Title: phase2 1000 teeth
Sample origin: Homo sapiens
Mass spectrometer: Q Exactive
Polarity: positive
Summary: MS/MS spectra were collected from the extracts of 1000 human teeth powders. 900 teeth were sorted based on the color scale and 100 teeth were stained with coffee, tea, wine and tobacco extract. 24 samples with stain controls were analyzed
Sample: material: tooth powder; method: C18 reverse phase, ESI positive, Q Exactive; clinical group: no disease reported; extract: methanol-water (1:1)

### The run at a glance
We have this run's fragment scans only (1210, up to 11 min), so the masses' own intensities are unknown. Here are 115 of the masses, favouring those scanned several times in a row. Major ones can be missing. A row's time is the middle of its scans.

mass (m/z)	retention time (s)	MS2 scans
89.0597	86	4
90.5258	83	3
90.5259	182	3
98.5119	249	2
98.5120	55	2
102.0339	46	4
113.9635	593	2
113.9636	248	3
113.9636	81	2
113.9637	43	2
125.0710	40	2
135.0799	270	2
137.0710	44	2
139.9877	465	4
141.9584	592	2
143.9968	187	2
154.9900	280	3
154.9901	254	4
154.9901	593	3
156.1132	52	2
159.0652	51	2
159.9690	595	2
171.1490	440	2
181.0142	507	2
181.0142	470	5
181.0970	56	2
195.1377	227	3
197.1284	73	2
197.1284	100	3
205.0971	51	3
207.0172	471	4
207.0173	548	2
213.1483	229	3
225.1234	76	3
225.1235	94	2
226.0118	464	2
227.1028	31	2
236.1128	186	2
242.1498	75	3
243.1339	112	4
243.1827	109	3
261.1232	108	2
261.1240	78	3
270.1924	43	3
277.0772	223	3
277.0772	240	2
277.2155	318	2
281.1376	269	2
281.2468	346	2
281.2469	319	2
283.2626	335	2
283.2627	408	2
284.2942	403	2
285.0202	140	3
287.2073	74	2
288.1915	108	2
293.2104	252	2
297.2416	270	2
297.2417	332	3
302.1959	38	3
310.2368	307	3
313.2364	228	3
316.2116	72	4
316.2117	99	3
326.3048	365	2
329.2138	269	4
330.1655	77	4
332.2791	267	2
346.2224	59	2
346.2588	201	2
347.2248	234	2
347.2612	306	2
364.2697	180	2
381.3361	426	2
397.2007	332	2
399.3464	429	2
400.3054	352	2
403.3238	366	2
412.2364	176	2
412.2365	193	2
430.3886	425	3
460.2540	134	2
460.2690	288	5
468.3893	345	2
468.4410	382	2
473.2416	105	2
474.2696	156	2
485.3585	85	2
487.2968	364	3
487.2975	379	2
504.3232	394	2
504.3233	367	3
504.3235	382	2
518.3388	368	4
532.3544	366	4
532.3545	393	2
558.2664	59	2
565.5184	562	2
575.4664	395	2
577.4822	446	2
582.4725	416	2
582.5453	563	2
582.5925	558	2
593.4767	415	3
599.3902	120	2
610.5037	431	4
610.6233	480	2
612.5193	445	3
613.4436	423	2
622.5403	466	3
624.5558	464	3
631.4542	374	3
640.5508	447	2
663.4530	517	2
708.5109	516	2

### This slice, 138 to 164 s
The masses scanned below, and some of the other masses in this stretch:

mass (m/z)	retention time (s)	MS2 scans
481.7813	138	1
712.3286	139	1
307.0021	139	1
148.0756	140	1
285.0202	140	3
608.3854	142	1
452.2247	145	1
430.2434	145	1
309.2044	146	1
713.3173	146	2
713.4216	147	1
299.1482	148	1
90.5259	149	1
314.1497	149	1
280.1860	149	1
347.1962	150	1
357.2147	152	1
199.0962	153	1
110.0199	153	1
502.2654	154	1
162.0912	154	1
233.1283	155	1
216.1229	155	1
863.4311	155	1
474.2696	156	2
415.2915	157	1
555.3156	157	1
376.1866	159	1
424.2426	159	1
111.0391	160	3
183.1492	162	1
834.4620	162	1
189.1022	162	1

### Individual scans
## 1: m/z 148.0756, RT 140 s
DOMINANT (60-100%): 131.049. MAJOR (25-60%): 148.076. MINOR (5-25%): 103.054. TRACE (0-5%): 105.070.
The ion is C9H10NO+. Confidence 1.00. Likely class: Cinnamic acids and derivatives.
Peak assignments:
m/z 103.054 C8H7+ (loss of CH3NO)
m/z 105.070 C8H9+ (loss of HNCO)
m/z 131.049 C9H7O+ (loss of NH3)
m/z 148.076 precursor

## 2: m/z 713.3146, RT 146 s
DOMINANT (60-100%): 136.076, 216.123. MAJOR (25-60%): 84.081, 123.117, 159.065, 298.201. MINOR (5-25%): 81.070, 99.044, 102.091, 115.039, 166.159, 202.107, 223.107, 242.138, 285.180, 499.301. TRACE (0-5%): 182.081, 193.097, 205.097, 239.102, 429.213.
The ion is C34H45N6O11+. Confidence 0.91. Likely class: Polypeptides.
Peak assignments:
m/z 81.070 C6H9+
m/z 84.081 C5H10N+
m/z 99.044 C5H7O2+
m/z 102.091 C5H12NO+
m/z 115.039 C5H7O3+
m/z 123.117 C9H15+
m/z 136.076 C8H10NO+
m/z 159.065 C7H11O4+
m/z 166.159 C11H20N+
m/z 202.107 C9H16NO4+
m/z 216.123 C10H18NO4+
m/z 223.107 C11H15N2O3+
m/z 242.138 C12H20NO4+
m/z 285.180 C14H25N2O4+
m/z 298.201 C16H28NO4+

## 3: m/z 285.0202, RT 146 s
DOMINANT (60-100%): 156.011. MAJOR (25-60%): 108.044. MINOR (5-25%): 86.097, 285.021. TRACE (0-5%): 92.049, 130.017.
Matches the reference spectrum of Sulfachloropyridazine. Formula C10H9ClN4O2S, ion [M+H]+, structure Nc1ccc(S(=O)(=O)Nc2ccc(Cl)nn2)cc1. (Benzenoids > Benzene and substituted derivatives).
Peak assignments:
m/z 92.049 C6H6N+ from *c1ccc(N)cc1
m/z 108.044 C6H6NO+ (loss of C4H4ClN3OS)
m/z 130.017 C4H5ClN3+ from *Nc1ccc(Cl)nn1
m/z 156.011 C6H6NO2S+ from *S(=O)(=O)c1ccc(N)cc1
m/z 285.021 precursor

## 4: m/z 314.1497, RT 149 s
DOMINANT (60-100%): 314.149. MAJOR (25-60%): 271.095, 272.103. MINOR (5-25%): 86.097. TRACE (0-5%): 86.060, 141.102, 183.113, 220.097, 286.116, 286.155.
Ranked ion formulas (unconfirmed): C17H20N3O3+, score 0.84. The first would be C17H19N3O3 as [M+H]+. If C17H20N3O3+: fragment formulas: 286.155 C16H20N3O2+, 272.103 C14H14N3O3+, 220.097 C12H14NO3+, 183.113 C9H15N2O2+, 141.102 C7H13N2O+, 86.097 C5H12N+, 86.060 C4H8NO+. Neutral losses: C3H6 to 272.103.

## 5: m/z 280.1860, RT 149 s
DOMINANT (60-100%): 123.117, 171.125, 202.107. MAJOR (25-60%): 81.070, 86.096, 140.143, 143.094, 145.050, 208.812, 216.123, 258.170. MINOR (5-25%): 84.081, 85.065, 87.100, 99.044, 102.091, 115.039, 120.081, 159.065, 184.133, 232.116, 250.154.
Low-mass fragments fit 140.143 C9H18N+, 123.117 C9H15+, 120.081 C8H10N+, 86.096 C5H12N+, 84.081 C5H10N+, 81.070 C6H9+.

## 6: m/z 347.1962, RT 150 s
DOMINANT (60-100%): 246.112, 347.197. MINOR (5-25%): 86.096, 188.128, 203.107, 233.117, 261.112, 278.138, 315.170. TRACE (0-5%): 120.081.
Tentative composition C19H27N2O4+. Confidence 0.58.
Peak assignments:
m/z 86.096 C5H12N+
m/z 120.081 C8H10N+
m/z 188.128 C9H18NO3+ (loss of C10H9NO)
m/z 203.107 C13H15O2+ (loss of C6H12N2O2)
m/z 233.117 C14H17O3+ (loss of C5H10N2O)
m/z 246.112 C14H16NO3+ (loss of C5H11NO)
m/z 261.112 C15H17O4+ (loss of C4H10N2)
m/z 278.138 C15H20NO4+ (loss of C4H7N)
m/z 315.170 C18H23N2O3+ (loss of CH4O)
m/z 347.197 precursor

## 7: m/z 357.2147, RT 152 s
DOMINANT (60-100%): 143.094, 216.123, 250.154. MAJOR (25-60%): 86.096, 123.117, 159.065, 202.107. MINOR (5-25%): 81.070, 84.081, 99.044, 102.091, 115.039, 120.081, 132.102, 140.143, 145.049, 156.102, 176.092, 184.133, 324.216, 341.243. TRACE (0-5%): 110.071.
Low-mass fragments fit 140.143 C9H18N+, 123.117 C9H15+, 120.081 C8H10N+, 115.039 C5H7O3+, 86.096 C5H12N+, 84.081 C5H10N+, 81.070 C6H9+.

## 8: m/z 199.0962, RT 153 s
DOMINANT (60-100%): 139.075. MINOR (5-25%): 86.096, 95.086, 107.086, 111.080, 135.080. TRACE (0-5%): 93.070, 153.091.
The ion is C10H15O4+. Confidence 1.00.
Peak assignments:
m/z 95.086 C7H11+ (loss of C3H4O4)
m/z 107.086 C8H11+ (loss of C2H4O4)
m/z 111.080 C7H11O+ (loss of C3H4O3)
m/z 135.080 C9H11O+ (loss of CH2O2 + H2O)
m/z 139.075 C8H11O2+ (loss of C2H4O2)

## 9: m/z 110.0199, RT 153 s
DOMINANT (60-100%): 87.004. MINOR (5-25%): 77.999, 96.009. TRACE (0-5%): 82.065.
Likely inorganic or metal-containing ion. This scan alone may not settle the call. Confidence 0.90.

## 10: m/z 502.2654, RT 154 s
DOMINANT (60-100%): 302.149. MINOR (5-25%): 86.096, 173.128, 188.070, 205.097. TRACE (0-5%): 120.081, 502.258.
C25H36N5O6+; most likely C25H35N5O6 as [M+H]+. No structure assigned. Confidence 1.00.
Ranked candidates for C25H35N5O6 [M+H]+:
CCC(C)C(NC(=O)C(N)CO)C(=O)N1CCCC1C(=O)NC(Cc1c[nH]c2ccccc12)C(=O)O (in silico): 13%
CC(C)CC(NC(=O)C(N)CO)C(=O)N1CCCC1C(=O)NC(Cc1c[nH]c2ccccc12)C(=O)O (in silico): 8%
something else: 79%
Peak assignments:
m/z 86.096 C5H12N+
m/z 120.081 C8H10N+
m/z 173.128 C8H17N2O2+
m/z 188.070 C11H10NO2+
m/z 205.097 C11H13N2O2+
m/z 302.149 C16H20N3O3+

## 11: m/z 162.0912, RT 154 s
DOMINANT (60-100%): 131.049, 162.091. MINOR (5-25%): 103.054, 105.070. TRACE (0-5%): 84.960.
The ion is C10H12NO+. Confidence 1.00.
Peak assignments:
m/z 103.054 C8H7+ (loss of C2H5NO)
m/z 105.070 C8H9+ (loss of C2H3NO)
m/z 131.049 C9H7O+ (loss of CH5N)
m/z 162.091 precursor

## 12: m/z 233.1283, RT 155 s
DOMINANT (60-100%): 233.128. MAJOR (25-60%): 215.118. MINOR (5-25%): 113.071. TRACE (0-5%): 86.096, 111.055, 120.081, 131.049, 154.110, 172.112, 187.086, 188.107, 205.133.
C13H17N2O2+; most likely C13H16N2O2 as [M+H]+. No structure assigned. Confidence 0.71.
Peak assignments:
m/z 86.096 C5H12N+ (loss of C8H5NO2)
m/z 111.055 C5H7N2O+ (loss of C8H10O)
m/z 113.071 C5H9N2O+ (loss of C8H8O)
m/z 120.081 C8H10N+ (loss of C5H7NO2)
m/z 131.049 C9H7O+ (loss of C4H10N2O)
m/z 172.112 C12H14N+ (loss of CH3NO2)
m/z 187.086 C11H11N2O+ (loss of C2H6O)
m/z 188.107 C12H14NO+ (loss of CH3NO)
m/z 205.133 C12H17N2O+ (loss of CO)
m/z 215.118 C13H15N2O+ (loss of H2O)
m/z 233.128 precursor

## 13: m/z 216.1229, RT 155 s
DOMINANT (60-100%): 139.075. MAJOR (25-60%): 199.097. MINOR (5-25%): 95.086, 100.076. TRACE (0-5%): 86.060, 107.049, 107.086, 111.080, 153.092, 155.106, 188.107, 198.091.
The ion is C10H18NO4+. Confidence 1.00.
Peak assignments:
m/z 95.086 C7H11+ (loss of C3H7NO4)
m/z 107.049 C7H7O+
m/z 107.086 C8H11+ (loss of C2H7NO4)
m/z 111.080 C7H11O+ (loss of C3H7NO3)
m/z 139.075 C8H11O2+ (loss of C2H7NO2)
m/z 199.097 C10H15O4+ (loss of NH3)

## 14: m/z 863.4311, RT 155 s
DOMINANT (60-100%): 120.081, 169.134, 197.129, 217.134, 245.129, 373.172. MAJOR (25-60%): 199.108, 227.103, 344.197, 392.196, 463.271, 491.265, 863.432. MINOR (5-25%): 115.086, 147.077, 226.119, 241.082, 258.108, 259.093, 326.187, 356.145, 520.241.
C43H59N8O11+; most likely C43H58N8O11 as [M+H]+. No structure assigned. Confidence 0.97. Likely class: Peptidomimetics.
Peak assignments:
m/z 115.086 C5H11N2O+
m/z 120.081 C8H10N+
m/z 147.077 C5H11N2O3+
m/z 169.134 C9H17N2O+
m/z 197.129 C10H17N2O2+
m/z 199.108 C9H15N2O3+
m/z 217.134 C13H17N2O+
m/z 226.119 C10H16N3O3+
m/z 245.129 C14H17N2O2+
m/z 258.108 C10H16N3O5+
m/z 326.187 C19H24N3O2+
m/z 344.197 C19H26N3O3+
m/z 863.432 precursor

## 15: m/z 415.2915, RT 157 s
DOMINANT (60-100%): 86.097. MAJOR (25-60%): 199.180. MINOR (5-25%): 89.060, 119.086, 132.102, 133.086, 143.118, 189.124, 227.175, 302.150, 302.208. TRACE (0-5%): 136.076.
C20H39N4O5+; most likely C20H38N4O5 as [M+H]+. No structure assigned. Confidence 0.97.
Peak assignments:
m/z 86.097 C5H12N+
m/z 119.086 C9H11+
m/z 132.102 C6H14NO2+
m/z 143.118 C7H15N2O+
m/z 189.124 C8H17N2O3+
m/z 199.180 C11H23N2O+
m/z 227.175 C12H23N2O2+ (loss of C8H16N2O3)
m/z 302.208 C14H28N3O4+ (loss of C6H11NO)

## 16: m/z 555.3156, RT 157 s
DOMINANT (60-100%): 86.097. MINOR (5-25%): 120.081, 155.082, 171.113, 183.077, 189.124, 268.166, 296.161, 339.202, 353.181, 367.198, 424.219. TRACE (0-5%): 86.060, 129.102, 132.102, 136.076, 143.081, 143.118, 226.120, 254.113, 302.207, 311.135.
C25H43N6O8+; most likely C25H42N6O8 as [M+H]+. No structure assigned. Confidence 0.72.
Peak assignments:
m/z 86.097 C5H12N+
m/z 120.081 C8H10N+
m/z 129.102 C6H13N2O+
m/z 132.102 C6H14NO2+
m/z 143.081 C6H11N2O2+
m/z 143.118 C7H15N2O+
m/z 155.082 C7H11N2O2+
m/z 171.113 C8H15N2O2+
m/z 183.077 C8H11N2O3+
m/z 189.124 C8H17N2O3+
m/z 268.166 C13H22N3O3+
m/z 296.161 C14H22N3O4+
m/z 302.207 C14H28N3O4+
m/z 353.181 C16H25N4O5+
m/z 367.198 C17H27N4O5+ (loss of C8H16N2O3)
m/z 424.219 C19H30N5O6+ (loss of C6H13NO2)

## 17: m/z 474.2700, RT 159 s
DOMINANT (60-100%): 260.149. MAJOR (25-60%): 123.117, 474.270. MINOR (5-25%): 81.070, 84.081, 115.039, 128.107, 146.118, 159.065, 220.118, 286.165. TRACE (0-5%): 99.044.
C23H40NO9+; most likely C23H39NO9 as [M+H]+. No structure assigned. Confidence 0.94. Likely class: Carboxylic acids and derivatives.
Ranked candidates for C23H39NO9 [M+H]+:
COC(=O)CCC(=O)OCCOCCN1C(C)(C)CC(OC(=O)CCC(=O)OC)CC1(C)C (in silico): 22%
something else: 78%
Peak assignments:
m/z 81.070 C6H9+
m/z 84.081 C5H10N+
m/z 115.039 C5H7O3+
m/z 123.117 C9H15+
m/z 128.107 C7H14NO+
m/z 146.118 C7H16NO2+
m/z 159.065 C7H11O4+
m/z 220.118 C9H18NO5+
m/z 260.149 C12H22NO5+
m/z 286.165 C14H24NO5+ (loss of C9H16O4)
m/z 474.270 precursor

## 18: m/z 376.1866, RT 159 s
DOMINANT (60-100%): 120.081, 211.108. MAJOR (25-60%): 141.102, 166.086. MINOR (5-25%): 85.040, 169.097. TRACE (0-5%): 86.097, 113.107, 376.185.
C19H26N3O5+; most likely C19H25N3O5 as [M+H]+. No structure assigned. Confidence 0.98.
Ranked candidates for C19H25N3O5 [M+H]+:
CC(C)CC1NC(=O)C(CC(=O)NC(Cc2ccccc2)C(=O)O)NC1=O (in silico): 22%
something else: 78%
Peak assignments:
m/z 85.040 C3H5N2O+
m/z 113.107 C6H13N2+
m/z 120.081 C8H10N+
m/z 141.102 C7H13N2O+
m/z 166.086 C9H12NO2+
m/z 169.097 C8H13N2O2+
m/z 211.108 C10H15N2O3+ (loss of C9H11NO2)
m/z 376.185 precursor

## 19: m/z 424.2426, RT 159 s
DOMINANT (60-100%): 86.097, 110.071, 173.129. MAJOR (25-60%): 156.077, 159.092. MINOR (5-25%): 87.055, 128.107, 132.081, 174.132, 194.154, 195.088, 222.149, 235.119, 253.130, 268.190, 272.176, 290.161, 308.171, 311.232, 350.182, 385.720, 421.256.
Low-mass fragments fit 159.092 C10H11N2+, 132.081 C9H10N+, 128.107 C7H14NO+, 87.055 C3H7N2O+, 86.097 C5H12N+.

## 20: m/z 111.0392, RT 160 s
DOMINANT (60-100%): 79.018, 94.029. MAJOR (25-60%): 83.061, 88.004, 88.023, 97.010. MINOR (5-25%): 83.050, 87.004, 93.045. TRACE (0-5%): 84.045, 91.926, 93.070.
Not annotated.

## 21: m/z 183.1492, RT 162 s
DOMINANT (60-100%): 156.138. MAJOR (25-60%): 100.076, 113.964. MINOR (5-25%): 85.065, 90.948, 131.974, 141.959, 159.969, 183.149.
C10H19N2O+; most likely C10H18N2O as [M+H]+. No structure assigned. Confidence 0.94.
Peak assignments:
m/z 85.065 C5H9O+ (loss of C5H10N2)
m/z 100.076 C5H10NO+ (loss of C5H9N)
m/z 156.138 C9H18NO+ (loss of HCN)
m/z 183.149 precursor

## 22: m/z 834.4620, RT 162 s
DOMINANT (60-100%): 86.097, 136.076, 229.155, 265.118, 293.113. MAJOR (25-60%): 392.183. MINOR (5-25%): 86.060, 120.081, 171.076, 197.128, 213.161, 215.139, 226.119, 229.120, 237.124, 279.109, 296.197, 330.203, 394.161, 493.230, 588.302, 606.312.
Low-mass fragments fit 171.076 C7H11N2O3+, 136.076 C8H10NO+, 120.081 C8H10N+, 86.097 C5H12N+, 86.060 C4H8NO+.

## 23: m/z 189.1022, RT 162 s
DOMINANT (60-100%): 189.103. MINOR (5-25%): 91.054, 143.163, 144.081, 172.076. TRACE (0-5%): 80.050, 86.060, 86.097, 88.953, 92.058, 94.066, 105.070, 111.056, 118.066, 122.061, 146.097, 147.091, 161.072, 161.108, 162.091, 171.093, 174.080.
The ion is C11H13N2O+. Confidence 0.99.
Peak assignments:
m/z 80.050 C5H6N+ (loss of C6H7NO)
m/z 86.060 C4H8NO+ (loss of C7H5N)
m/z 91.054 C7H7+ (loss of C4H6N2O)
m/z 94.066 C6H8N+ (loss of C5H5NO)
m/z 105.070 C8H9+ (loss of C3H4N2O)
m/z 111.056 C5H7N2O+ (loss of C6H6)
m/z 118.066 C8H8N+ (loss of C3H5NO)
m/z 122.061 C7H8NO+ (loss of C4H5N)
m/z 144.081 C10H10N+ (loss of CH3NO)
m/z 146.097 C10H12N+ (loss of HNCO)
m/z 147.091 C9H11N2+ (loss of C2H2O)
m/z 161.072 C9H9N2O+ (loss of C2H4)
m/z 161.108 C10H13N2+ (loss of CO)
m/z 162.091 C10H12NO+ (loss of HCN)
m/z 172.076 C11H10NO+ (loss of NH3)
m/z 189.103 precursor

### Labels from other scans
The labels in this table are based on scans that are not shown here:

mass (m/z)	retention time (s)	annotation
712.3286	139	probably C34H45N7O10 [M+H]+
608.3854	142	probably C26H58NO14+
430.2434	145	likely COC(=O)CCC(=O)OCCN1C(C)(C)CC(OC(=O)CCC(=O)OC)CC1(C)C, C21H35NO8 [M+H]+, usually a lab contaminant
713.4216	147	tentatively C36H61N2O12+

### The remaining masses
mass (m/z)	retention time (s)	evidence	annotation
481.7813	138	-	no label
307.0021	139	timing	probably [M+Na]+ of the molecule that gives 285.0202 (putatively Sulfachloropyridazine), often an added standard
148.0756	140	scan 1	C9H10NO+
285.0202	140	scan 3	putatively Sulfachloropyridazine, C10H9ClN4O2S [M+H]+, often an added standard
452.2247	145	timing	probably [M+Na]+ of the molecule that gives 430.2434 (C21H35NO8), usually a lab contaminant
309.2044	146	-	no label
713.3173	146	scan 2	C34H45N6O11+
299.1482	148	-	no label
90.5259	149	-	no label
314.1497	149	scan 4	no label
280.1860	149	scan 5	no label
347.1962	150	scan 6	tentatively C19H27N2O4+
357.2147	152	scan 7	no label
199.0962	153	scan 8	C10H15O4+
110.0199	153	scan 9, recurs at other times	probably an inorganic or metal-containing ion (perhaps background, or a peak's tail)
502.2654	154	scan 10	probably C25H35N5O6 [M+H]+
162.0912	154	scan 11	C10H12NO+
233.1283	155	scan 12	probably C13H16N2O2 [M+H]+
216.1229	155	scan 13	C10H18NO4+
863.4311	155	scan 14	probably C43H58N8O11 [M+H]+
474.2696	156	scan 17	probably C23H39NO9 [M+H]+
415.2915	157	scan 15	probably C20H38N4O5 [M+H]+
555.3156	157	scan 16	probably C25H42N6O8 [M+H]+
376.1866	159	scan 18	probably C19H25N3O5 [M+H]+
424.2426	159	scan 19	no label
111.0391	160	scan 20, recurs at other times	no label (perhaps background, or a peak's tail)
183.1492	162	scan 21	probably C10H18N2O [M+H]+
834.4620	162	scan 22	no label
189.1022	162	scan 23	C11H13N2O+

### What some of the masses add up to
- At 140 s, 2 masses probably come from one molecule, putatively Sulfachloropyridazine (C10H9ClN4O2S), often an added standard: 285.0202 [M+H]+ and 307.0021 [M+Na]+.
- At 145 s, 2 masses probably come from one molecule, likely COC(=O)CCC(=O)OCCN1C(C)(C)CC(OC(=O)CCC(=O)OC)CC1(C)C (C21H35NO8), usually a lab contaminant: 430.2434 [M+H]+ and 452.2247 [M+Na]+.